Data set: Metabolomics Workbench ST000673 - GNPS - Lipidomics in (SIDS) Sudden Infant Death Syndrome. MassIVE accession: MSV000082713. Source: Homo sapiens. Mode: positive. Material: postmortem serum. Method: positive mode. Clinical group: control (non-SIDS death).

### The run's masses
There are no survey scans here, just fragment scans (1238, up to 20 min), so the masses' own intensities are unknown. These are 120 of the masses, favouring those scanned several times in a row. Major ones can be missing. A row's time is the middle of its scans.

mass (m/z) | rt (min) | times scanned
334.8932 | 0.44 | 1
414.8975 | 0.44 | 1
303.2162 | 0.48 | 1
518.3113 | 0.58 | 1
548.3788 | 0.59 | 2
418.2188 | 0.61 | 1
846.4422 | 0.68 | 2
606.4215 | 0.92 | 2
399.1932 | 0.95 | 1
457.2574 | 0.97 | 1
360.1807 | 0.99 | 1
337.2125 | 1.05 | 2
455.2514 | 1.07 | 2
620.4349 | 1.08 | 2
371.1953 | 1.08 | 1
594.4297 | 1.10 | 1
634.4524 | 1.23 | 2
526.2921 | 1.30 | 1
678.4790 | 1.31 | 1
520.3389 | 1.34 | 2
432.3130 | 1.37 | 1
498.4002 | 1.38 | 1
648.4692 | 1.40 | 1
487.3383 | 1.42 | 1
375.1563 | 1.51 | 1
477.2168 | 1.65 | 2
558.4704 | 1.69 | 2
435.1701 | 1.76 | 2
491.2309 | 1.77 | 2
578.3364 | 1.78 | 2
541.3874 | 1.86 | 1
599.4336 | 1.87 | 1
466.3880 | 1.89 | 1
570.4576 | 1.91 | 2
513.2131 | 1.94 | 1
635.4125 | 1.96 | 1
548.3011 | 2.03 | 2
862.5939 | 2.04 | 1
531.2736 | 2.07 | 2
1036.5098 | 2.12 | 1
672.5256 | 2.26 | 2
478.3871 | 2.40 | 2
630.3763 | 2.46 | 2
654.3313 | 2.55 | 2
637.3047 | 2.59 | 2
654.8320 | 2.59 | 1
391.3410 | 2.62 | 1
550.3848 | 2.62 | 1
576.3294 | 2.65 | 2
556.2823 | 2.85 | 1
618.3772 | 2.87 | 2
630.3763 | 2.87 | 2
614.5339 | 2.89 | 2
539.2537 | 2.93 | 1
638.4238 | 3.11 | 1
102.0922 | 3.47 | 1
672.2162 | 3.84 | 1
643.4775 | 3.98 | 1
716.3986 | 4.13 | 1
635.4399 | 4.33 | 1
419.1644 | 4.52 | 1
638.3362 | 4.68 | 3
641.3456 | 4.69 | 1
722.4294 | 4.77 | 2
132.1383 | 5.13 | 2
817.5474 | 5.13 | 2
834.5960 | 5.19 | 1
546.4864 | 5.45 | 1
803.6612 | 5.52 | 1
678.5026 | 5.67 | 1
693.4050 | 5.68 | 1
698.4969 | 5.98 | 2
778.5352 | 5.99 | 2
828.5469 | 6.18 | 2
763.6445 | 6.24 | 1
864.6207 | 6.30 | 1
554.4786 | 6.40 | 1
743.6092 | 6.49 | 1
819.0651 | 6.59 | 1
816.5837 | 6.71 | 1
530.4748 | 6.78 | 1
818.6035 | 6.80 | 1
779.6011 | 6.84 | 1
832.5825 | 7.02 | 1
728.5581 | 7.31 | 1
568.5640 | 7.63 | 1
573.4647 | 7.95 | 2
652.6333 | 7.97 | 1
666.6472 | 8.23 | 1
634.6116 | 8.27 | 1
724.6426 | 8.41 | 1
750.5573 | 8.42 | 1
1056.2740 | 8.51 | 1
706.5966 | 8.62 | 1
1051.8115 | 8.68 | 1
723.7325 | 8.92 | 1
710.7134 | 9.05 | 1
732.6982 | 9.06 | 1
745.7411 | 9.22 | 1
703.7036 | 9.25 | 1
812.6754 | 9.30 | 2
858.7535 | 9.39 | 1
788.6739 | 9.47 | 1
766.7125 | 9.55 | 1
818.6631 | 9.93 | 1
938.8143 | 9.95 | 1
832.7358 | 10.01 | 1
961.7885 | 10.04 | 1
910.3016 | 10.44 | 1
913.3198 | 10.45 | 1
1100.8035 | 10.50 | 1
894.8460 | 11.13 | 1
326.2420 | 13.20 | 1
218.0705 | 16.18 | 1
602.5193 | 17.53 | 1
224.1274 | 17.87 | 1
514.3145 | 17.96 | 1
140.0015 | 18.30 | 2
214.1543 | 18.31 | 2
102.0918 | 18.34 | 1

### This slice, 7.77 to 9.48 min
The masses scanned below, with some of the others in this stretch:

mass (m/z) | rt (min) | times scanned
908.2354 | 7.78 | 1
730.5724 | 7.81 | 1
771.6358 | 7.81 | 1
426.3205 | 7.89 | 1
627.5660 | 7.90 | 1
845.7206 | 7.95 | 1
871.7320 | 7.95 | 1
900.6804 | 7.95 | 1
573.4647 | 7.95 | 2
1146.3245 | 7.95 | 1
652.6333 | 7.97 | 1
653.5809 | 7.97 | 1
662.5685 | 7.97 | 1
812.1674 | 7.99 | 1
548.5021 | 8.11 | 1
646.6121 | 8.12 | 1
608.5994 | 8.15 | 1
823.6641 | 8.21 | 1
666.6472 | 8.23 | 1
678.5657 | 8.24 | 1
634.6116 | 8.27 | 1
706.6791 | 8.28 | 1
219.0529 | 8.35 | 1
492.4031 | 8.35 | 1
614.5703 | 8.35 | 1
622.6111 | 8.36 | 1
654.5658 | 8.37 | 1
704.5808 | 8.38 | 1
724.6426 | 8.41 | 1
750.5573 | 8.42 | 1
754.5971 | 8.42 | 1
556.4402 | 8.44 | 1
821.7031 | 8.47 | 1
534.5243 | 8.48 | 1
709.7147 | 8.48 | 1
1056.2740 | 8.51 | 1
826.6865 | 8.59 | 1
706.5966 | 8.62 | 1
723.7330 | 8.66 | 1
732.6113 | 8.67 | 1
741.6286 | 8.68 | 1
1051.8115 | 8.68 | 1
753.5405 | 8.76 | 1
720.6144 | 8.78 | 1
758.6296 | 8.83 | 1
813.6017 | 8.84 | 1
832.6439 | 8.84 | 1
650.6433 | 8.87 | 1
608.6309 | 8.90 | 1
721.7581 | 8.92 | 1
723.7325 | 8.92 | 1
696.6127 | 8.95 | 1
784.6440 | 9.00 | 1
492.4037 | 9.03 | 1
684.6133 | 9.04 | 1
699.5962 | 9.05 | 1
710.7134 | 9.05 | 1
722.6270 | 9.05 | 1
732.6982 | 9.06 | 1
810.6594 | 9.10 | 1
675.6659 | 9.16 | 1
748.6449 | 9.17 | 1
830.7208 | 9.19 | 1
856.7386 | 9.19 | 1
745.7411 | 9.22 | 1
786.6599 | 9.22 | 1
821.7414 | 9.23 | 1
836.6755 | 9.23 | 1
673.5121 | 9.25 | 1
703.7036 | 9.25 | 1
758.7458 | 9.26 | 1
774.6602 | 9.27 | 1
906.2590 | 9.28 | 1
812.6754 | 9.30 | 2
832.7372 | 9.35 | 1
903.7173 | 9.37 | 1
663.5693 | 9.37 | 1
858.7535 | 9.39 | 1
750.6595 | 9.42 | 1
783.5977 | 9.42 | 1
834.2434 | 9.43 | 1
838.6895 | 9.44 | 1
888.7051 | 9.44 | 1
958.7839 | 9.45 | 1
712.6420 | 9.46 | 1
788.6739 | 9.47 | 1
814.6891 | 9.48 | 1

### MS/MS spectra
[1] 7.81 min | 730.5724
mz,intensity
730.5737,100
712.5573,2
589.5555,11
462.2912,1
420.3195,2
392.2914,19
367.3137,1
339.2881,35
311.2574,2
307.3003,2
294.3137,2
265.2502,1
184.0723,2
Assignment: Peaks explained: 392.2914 C20H43NO4P+, 339.2881 C21H39O3+. Ion formula C41H81NO7P+; adduct and structure open. Estimated probability 1.00. Class: Glycerophospholipids.

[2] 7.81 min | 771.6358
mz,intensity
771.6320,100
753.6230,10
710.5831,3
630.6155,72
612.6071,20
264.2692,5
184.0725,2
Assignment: Fragments: 630.6155 C42H80NO2+, 612.6071 C42H78NO+. Likely formula C44H87N2O6P ([M+H]+, ion C44H88N2O6P+). Estimated probability 0.99. Class: Organic phosphoric acids and derivatives.

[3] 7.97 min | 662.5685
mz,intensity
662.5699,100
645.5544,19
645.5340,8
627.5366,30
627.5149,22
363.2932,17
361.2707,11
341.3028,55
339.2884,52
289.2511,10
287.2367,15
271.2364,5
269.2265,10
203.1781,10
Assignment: Assigned ions: 627.5366 C41H71O4+, 341.3028 C21H41O3+, 339.2884 C21H39O3+, 289.2511 C20H33O+, 287.2367 C20H31O+, 203.1781 C15H23+. Ion formula C41H76NO5+; adduct and structure open. Estimated probability 1.00. Class: Glycerolipids.

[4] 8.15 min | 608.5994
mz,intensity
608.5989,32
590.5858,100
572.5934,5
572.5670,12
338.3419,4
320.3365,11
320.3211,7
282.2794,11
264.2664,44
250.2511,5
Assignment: Level 3: Cer 18:1;O2/21:0 | C39H77NO3 | [M+H]+. Double-bond positions are not determined.

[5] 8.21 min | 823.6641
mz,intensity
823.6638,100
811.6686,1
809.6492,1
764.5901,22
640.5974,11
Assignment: Neutral losses: C3H9N to 764.5901. Ion formula C46H93N2NaO6P+; adduct and structure open. Estimated probability 0.91. Class: Sphingolipids.

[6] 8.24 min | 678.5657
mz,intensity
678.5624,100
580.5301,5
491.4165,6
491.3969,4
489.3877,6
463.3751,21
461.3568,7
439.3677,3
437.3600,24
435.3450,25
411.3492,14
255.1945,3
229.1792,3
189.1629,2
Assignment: Best ion formula, uncertain: C41H76NO6+. Estimated probability 0.76. Class: Glycerolipids.

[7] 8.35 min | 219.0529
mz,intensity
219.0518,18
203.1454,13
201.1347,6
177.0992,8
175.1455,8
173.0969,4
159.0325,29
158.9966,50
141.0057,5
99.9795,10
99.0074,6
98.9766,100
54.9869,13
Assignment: Reads as metal adduct ion. Estimated probability 0.60.

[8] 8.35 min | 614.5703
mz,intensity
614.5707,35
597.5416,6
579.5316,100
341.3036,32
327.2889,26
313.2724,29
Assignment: Peaks explained: 579.5316 C37H71O4+, 341.3036 C21H41O3+, 313.2724 C19H37O3+. Lipid: DG 34:0 (C37H72O5, [M+NH4]+).

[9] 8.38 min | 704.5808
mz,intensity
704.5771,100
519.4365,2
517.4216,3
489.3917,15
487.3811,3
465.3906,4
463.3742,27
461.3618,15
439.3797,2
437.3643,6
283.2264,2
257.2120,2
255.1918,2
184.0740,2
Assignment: Lipid: TG 40:4 (C43H74O6, [M+NH4]+). Only the total of carbons and double bonds is known.

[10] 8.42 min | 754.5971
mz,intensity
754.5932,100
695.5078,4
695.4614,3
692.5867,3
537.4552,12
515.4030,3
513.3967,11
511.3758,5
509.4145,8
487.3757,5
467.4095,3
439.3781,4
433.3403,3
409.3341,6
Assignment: Level 4: C47H80NO6+.

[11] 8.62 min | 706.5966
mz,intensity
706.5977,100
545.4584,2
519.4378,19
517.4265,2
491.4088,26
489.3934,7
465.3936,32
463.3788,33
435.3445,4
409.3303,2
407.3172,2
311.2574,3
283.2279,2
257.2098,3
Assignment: Level 3: TG 40:3 | C43H76O6 | [M+NH4]+. Sum composition; the individual chains are not resolved.

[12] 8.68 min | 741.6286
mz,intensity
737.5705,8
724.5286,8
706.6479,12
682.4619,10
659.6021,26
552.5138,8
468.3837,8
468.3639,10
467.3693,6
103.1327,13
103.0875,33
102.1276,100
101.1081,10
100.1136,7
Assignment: By mass alone: 103.0875 C4H11N2O+, 102.1276 C6H16N+, 101.1081 C5H13N2+. No formula scored well. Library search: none.

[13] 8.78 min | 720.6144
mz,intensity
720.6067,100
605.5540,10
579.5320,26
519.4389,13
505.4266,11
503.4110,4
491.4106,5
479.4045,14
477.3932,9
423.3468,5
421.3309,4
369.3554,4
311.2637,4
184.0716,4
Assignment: Formula only (level 4): ion C44H82NO6+; adduct uncertain.

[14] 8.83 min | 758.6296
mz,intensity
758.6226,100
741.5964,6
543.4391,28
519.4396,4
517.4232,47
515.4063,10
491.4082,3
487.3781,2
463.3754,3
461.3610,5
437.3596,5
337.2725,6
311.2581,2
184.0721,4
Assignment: Lipid: TG 44:5 (C47H80O6, [M+NH4]+).

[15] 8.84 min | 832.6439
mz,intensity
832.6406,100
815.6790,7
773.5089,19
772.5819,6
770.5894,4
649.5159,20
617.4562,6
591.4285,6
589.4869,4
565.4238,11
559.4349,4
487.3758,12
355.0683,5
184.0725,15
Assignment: Assigned product ions: 649.5159 C43H69O4+, 617.4562 C41H61O4+, 565.4238 C37H57O4+, 559.4349 C35H59O5+, 487.3758 C31H51O4+. Precursor ion composition C53H86NO6+; no structure assigned.

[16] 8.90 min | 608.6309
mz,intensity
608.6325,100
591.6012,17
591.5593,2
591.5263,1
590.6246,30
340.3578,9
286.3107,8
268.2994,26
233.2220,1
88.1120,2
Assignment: Likely formula C40H81NO2 ([M+H]+, ion C40H82NO2+). Estimated probability 0.98. Class: Fatty Acyls.

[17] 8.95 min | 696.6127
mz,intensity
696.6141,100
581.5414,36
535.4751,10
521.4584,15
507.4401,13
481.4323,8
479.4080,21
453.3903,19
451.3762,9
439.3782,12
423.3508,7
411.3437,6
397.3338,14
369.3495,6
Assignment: Lipid: TG 39:1 (C42H78O6, [M+NH4]+). Only the total of carbons and double bonds is known.

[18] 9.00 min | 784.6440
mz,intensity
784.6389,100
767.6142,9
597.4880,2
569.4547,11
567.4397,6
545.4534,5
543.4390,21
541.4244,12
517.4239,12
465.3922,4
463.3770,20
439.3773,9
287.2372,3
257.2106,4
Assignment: Fragment formulas: 543.4390 C35H59O4+, 541.4244 C35H57O4+, 463.3770 C29H51O4+. triacylglycerol; TG 46:6; C49H82O6; [M+NH4]+.

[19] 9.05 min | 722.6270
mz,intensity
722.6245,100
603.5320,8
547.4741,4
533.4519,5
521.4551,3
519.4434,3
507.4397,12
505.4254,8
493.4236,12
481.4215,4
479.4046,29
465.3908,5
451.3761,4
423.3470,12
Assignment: Peaks explained: 507.4397 C32H59O4+, 493.4236 C31H57O4+, 423.3470 C26H47O4+. triacylglycerol; TG 41:2; C44H80O6; [M+NH4]+. Sum composition; the individual chains are not resolved.

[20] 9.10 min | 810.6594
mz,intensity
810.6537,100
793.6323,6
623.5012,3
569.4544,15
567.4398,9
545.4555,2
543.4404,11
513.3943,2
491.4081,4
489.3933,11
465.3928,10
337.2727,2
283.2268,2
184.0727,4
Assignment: Level 3: TG 48:7 | C51H84O6 | [M+NH4]+.

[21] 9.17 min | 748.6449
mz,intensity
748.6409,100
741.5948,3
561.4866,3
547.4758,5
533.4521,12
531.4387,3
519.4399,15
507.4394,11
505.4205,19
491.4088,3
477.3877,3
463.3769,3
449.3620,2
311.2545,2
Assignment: [M+NH4]+ of TG 43:3, C46H82O6 (rule-based lipid annotation).

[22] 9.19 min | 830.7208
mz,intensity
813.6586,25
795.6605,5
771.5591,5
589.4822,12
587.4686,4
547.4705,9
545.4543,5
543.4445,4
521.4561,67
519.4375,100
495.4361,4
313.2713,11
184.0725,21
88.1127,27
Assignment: Best ion formula, uncertain: C52H96NO6+. This scan alone may not settle the call. Estimated probability 0.76.

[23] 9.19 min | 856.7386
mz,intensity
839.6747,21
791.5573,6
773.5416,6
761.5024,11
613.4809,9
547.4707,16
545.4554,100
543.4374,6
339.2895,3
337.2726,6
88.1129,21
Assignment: Ion formula C54H98NO6+; adduct and structure open. Estimated probability 1.00. Class: Glycerolipids.

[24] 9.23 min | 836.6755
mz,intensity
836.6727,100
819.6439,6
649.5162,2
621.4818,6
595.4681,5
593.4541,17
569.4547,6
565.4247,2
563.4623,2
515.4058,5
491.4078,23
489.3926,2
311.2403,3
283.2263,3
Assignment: triacylglycerol; TG 50:8; C53H86O6; [M+NH4]+.

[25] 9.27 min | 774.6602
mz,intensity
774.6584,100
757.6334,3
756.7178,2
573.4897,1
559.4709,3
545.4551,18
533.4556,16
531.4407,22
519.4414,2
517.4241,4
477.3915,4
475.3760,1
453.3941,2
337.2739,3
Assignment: Fragments: 559.4709 C36H63O4+, 545.4551 C35H61O4+, 533.4556 C34H61O4+, 531.4407 C34H59O4+, 517.4241 C33H57O4+, 477.3915 C30H53O4+. triacylglycerol; TG 45:4; C48H84O6; [M+NH4]+. Sum composition; the individual chains are not resolved.

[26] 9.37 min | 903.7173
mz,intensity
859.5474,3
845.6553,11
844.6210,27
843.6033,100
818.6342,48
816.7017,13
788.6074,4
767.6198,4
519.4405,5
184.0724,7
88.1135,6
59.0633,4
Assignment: Best ion formula, uncertain: C57H95N2O6+. Another ion of the same compound would help confirm this.

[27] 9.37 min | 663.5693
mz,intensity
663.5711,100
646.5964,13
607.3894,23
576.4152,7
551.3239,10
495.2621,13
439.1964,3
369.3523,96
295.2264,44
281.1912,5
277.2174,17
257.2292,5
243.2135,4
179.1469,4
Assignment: Likely formula C45H74O3 ([M+H]+, ion C45H75O3+). Estimated probability 0.93. Class: Steroids and steroid derivatives.

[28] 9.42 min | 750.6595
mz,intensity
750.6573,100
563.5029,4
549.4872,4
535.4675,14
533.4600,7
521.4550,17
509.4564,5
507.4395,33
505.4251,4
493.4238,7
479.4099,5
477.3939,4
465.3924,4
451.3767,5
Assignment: triacylglycerol; TG 43:2; C46H84O6; [M+NH4]+. Only the total of carbons and double bonds is known.

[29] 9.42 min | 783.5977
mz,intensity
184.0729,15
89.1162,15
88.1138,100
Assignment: Best ion formula, uncertain: C44H84N2O7P+.

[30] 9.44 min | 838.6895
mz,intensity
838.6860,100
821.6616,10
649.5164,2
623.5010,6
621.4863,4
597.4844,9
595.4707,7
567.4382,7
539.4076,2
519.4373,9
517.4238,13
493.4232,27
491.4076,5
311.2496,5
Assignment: Fragment formulas: 821.6616 C53H89O6+, 597.4844 C39H65O4+, 517.4238 C33H57O4+, 493.4232 C31H57O4+. Level 3: TG 50:7 | C53H88O6 | [M+NH4]+. Only the total of carbons and double bonds is known.

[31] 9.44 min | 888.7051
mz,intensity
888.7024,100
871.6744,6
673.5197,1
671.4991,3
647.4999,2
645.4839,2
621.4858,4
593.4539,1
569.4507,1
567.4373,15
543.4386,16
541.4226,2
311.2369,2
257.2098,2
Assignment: [M+NH4]+ of TG 54:10, C57H90O6 (rule-based lipid annotation).

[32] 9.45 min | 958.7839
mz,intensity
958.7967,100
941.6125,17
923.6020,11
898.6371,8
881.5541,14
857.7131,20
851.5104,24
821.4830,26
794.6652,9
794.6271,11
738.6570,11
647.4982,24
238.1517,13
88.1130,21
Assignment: Assigned product ions: 857.7131 C61H93O2+, 794.6652 C51H88NO5+, 794.6271 C50H84NO6+. Best ion formula, uncertain: C62H104NO6+.

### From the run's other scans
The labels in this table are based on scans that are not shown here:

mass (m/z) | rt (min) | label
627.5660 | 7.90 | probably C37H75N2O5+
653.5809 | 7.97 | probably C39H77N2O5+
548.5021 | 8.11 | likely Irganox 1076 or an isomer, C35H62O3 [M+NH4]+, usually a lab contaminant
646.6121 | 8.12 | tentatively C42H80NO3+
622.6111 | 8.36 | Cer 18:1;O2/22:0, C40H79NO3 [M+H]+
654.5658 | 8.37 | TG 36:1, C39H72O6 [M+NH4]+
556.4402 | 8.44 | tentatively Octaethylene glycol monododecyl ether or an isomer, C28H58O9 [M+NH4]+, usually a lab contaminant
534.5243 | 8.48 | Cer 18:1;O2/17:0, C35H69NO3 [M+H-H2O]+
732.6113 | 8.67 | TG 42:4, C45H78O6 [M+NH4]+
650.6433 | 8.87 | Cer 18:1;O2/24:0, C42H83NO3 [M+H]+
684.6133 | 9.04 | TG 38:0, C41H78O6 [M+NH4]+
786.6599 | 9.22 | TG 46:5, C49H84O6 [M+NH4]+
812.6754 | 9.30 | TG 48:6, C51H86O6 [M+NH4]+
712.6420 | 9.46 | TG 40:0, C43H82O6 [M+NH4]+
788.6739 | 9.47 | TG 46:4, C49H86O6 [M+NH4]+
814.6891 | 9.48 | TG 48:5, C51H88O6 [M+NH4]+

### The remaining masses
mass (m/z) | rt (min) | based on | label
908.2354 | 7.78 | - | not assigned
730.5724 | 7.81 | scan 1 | C41H81NO7P+
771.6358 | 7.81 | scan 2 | probably C44H87N2O6P [M+H]+
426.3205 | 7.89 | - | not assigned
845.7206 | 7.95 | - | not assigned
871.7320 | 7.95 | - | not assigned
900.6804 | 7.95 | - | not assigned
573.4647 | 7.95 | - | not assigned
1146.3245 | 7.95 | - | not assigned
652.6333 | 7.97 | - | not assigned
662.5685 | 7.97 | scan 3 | C41H76NO5+
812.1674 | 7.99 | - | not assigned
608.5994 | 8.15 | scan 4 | Cer 18:1;O2/21:0, C39H77NO3 [M+H]+
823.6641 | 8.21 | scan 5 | C46H93N2NaO6P+
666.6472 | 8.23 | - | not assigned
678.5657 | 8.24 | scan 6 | tentatively C41H76NO6+
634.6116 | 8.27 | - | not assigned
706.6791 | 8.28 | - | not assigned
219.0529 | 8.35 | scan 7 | probably a metal adduct ion
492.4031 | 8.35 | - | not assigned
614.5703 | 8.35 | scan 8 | DG 34:0, C37H72O5 [M+NH4]+
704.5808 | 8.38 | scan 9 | TG 40:4, C43H74O6 [M+NH4]+
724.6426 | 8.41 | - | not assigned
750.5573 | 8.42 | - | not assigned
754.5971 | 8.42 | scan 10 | C47H80NO6+
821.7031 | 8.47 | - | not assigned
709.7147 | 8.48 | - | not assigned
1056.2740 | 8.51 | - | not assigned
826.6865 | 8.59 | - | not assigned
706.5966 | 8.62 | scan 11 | TG 40:3, C43H76O6 [M+NH4]+
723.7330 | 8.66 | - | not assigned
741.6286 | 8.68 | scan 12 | not assigned
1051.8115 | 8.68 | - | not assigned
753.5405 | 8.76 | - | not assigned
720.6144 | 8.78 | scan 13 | C44H82NO6+
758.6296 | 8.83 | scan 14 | TG 44:5, C47H80O6 [M+NH4]+
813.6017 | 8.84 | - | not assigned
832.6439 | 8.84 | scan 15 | C53H86NO6+
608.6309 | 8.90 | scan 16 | probably C40H81NO2 [M+H]+
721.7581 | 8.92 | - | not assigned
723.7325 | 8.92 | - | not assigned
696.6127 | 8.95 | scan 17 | TG 39:1, C42H78O6 [M+NH4]+
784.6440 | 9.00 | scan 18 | TG 46:6, C49H82O6 [M+NH4]+
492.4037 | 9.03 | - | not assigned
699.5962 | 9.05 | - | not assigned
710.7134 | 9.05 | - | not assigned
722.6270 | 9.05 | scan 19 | TG 41:2, C44H80O6 [M+NH4]+
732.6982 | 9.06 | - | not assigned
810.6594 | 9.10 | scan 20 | TG 48:7, C51H84O6 [M+NH4]+
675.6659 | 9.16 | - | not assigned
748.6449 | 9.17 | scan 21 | TG 43:3, C46H82O6 [M+NH4]+
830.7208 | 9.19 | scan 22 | tentatively C52H96NO6+
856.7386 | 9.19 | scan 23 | C54H98NO6+
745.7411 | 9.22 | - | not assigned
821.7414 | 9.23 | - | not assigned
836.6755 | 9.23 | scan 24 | TG 50:8, C53H86O6 [M+NH4]+
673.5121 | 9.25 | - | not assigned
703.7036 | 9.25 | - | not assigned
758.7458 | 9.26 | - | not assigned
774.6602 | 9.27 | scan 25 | TG 45:4, C48H84O6 [M+NH4]+
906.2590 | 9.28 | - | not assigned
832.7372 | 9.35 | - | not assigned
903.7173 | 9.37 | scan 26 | tentatively C57H95N2O6+
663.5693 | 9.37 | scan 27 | probably C45H74O3 [M+H]+
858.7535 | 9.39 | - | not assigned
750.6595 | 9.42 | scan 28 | TG 43:2, C46H84O6 [M+NH4]+
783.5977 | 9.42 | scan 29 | tentatively C44H84N2O7P+
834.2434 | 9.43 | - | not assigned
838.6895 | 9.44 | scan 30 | TG 50:7, C53H88O6 [M+NH4]+
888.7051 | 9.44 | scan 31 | TG 54:10, C57H90O6 [M+NH4]+
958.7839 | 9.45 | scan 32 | tentatively C62H104NO6+